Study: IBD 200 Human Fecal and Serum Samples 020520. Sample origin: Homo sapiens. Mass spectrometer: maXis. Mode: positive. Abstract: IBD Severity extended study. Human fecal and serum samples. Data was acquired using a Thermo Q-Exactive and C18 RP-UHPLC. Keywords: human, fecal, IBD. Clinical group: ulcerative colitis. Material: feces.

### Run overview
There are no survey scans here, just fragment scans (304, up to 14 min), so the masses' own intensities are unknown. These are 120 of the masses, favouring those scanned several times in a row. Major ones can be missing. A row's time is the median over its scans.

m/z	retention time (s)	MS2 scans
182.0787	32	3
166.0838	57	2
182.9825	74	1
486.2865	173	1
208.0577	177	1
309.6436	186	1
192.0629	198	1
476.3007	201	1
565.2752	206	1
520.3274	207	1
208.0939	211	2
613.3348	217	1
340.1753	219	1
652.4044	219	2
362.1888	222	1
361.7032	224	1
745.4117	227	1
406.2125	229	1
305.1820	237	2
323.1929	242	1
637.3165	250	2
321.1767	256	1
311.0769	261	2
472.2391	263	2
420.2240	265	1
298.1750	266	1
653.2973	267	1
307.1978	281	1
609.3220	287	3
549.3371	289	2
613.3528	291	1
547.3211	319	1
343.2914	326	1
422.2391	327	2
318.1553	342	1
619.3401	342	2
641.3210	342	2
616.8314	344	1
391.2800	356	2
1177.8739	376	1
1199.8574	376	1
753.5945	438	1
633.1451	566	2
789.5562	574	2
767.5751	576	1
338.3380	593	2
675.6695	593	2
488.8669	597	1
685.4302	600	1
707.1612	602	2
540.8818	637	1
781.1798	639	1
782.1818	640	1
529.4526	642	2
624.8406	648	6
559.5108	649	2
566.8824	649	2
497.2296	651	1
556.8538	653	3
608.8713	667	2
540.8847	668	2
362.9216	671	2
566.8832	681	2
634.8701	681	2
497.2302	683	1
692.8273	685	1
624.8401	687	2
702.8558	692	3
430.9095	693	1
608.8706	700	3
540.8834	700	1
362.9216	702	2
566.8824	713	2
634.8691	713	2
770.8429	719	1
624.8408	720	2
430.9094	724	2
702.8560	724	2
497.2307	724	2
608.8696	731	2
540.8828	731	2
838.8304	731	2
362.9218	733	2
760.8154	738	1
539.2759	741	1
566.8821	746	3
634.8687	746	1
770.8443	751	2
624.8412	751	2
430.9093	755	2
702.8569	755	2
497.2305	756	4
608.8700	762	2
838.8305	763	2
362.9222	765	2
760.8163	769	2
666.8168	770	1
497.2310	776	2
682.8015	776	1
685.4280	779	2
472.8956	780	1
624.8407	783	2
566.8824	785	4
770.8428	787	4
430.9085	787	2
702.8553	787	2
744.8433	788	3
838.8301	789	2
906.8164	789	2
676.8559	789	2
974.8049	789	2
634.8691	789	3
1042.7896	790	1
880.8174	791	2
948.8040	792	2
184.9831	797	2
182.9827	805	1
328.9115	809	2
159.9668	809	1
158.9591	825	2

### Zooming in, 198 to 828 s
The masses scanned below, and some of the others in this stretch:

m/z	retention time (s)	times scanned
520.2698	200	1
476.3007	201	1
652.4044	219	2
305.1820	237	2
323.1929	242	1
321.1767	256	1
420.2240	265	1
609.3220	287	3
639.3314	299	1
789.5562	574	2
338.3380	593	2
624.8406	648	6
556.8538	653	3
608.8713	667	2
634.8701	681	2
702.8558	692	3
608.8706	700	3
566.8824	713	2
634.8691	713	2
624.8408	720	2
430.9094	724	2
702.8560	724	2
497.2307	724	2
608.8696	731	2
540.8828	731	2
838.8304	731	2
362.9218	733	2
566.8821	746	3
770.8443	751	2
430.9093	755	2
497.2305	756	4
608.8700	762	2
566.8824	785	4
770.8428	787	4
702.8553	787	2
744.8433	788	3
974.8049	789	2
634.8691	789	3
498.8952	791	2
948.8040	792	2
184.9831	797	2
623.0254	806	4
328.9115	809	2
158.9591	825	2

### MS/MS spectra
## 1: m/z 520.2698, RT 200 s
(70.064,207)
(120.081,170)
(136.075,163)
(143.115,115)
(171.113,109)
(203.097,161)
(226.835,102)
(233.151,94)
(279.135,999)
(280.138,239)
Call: Tentative composition C25H38N5O7+.
Assigned peaks: 171.113 C8H15N2O2+ | 136.075 C8H10NO+ | 120.081 C8H10N+ | 70.064 C4H8N+

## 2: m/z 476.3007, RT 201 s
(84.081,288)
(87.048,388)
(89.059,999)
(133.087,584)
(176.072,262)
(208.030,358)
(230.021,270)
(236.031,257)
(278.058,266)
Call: Tentative composition C20H46NO11+.
Assigned peaks: 176.072 C10H10NO2+ | 133.087 C6H13O3+ | 89.059 C4H9O2+

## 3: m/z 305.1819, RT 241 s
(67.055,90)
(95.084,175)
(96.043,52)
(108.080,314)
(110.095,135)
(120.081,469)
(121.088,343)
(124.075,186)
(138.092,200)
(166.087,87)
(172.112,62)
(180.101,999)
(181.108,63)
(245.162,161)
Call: Tentative composition C17H25N2O3+.
Assigned peaks: 245.162 C15H21N2O+ (loss of C2H4O2) | 180.101 C10H14NO2+ | 172.112 C12H14N+ | 166.087 C9H12NO2+ | 138.092 C8H12NO+ | 124.075 C7H10NO+ | 120.081 C8H10N+ | 110.095 C7H12N+ | 108.080 C7H10N+ | 96.043 C5H6NO+ | 95.084 C7H11+ | 67.055 C5H7+

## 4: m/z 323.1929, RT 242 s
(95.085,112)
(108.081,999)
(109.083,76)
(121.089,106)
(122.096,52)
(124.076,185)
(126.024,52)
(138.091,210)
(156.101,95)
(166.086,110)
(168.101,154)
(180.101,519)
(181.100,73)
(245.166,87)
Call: Tentative composition C17H27N2O4+.
Assigned peaks: 245.166 C15H21N2O+ (loss of C2H6O3) | 181.100 C14H13+ | 180.101 C10H14NO2+ | 168.101 C9H14NO2+ | 166.086 C9H12NO2+ | 156.101 C8H14NO2+ | 138.091 C8H12NO+ | 124.076 C7H10NO+ | 122.096 C8H12N+ | 108.081 C7H10N+ | 95.085 C7H11+

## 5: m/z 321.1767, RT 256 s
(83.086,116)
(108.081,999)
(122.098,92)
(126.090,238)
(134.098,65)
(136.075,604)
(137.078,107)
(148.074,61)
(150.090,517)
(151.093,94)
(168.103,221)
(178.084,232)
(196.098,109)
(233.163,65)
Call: Ion C17H25N2O4+, likely [M+H]+ of C17H24N2O4; structure open.
Assigned peaks: 233.163 C14H21N2O+ (loss of C3H4O3) | 196.098 C10H14NO3+ | 168.103 C9H14NO2+ | 150.090 C9H12NO+ | 148.074 C9H10NO+ | 136.075 C8H10NO+ | 134.098 C9H12N+ | 126.090 C7H12NO+ | 122.098 C8H12N+ | 108.081 C7H10N+ | 83.086 C6H11+

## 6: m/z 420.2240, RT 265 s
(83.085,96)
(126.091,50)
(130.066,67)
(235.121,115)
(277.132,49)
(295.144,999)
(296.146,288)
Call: Ion C25H30N3O3+, likely [M+H]+ of C25H29N3O3; structure open.
Assigned peaks: 277.132 C18H17N2O+ | 235.121 C16H15N2+ | 130.066 C9H8N+ | 126.091 C7H12NO+ | 83.085 C6H11+

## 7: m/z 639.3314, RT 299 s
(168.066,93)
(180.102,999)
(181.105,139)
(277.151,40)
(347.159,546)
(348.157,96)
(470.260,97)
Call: Ion C34H47N4O8+, likely [M+H]+ of C34H46N4O8; structure open. Class: Tetrapyrroles and derivatives.
Assigned peaks: 470.260 C26H36N3O5+ | 277.151 C10H21N4O5+ | 180.102 C10H14NO2+ | 168.066 C8H10NO3+

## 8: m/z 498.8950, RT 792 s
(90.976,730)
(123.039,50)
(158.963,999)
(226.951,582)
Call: Reads as inorganic or metal-containing ion.

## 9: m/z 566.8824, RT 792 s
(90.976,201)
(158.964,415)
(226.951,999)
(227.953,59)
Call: Reads as inorganic or metal-containing ion.

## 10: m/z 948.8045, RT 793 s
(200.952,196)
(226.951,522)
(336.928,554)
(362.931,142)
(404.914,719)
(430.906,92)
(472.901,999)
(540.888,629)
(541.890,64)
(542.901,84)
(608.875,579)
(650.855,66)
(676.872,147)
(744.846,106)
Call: Probably not a sample metabolite as such: salt cluster ion, C11H16O28PNa14+.

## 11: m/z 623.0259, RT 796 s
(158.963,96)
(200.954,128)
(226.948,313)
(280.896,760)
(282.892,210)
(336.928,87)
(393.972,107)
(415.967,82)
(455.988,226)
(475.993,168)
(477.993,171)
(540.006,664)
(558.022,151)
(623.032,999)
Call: Reads as inorganic or metal-containing ion. This scan alone may not settle the call.

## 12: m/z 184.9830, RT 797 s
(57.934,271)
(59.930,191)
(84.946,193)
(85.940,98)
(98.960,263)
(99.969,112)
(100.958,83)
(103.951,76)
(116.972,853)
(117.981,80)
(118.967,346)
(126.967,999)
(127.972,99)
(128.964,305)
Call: Reads as inorganic or metal-containing ion.

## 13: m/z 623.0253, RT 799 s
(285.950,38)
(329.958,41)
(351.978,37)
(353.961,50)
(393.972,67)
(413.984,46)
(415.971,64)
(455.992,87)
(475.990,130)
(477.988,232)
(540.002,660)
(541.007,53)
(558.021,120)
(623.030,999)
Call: Reads as inorganic or metal-containing ion. This scan alone may not settle the call.

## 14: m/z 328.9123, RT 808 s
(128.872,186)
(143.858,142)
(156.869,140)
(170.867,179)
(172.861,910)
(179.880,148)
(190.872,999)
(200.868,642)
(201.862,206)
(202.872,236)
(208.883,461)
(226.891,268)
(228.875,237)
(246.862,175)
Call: Reads as inorganic or metal-containing ion.

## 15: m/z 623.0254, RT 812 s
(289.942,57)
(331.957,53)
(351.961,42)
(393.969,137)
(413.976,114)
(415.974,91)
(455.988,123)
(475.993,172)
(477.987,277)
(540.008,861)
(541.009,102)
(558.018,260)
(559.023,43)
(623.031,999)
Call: Reads as inorganic or metal-containing ion.

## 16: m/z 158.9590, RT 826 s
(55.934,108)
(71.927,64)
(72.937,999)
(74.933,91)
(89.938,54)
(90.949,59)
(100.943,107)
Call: Reads as inorganic or metal-containing ion.

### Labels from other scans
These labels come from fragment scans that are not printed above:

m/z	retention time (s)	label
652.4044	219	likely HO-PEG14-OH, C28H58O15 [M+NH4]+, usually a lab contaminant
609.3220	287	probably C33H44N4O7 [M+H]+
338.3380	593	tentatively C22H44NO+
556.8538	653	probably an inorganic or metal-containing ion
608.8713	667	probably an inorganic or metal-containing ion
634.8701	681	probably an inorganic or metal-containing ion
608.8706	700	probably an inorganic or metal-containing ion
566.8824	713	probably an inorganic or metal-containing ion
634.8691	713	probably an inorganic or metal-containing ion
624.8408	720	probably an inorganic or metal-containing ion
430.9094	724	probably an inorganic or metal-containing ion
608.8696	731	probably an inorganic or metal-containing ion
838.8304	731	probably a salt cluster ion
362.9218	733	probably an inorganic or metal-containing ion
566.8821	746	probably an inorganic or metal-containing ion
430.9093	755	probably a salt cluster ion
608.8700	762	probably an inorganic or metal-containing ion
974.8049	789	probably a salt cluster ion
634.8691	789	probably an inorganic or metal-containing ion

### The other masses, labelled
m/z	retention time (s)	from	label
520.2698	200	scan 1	tentatively C25H38N5O7+
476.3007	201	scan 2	tentatively C20H46NO11+
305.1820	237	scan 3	tentatively C17H25N2O3+
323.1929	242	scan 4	tentatively C17H27N2O4+
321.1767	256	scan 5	probably C17H24N2O4 [M+H]+
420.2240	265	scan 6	probably C25H29N3O3 [M+H]+
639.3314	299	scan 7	probably C34H46N4O8 [M+H]+
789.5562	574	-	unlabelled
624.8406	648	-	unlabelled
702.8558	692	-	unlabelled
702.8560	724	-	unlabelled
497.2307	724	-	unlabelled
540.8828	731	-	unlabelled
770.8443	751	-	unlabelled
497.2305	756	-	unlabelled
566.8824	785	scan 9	probably an inorganic or metal-containing ion
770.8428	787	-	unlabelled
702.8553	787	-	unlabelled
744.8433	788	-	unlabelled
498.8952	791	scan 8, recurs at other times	probably an inorganic or metal-containing ion (perhaps background, or a peak's tail)
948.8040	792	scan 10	probably a salt cluster ion
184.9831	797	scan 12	probably an inorganic or metal-containing ion
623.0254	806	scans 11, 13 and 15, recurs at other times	probably an inorganic or metal-containing ion (perhaps background, or a peak's tail)
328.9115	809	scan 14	probably an inorganic or metal-containing ion
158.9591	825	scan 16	probably an inorganic or metal-containing ion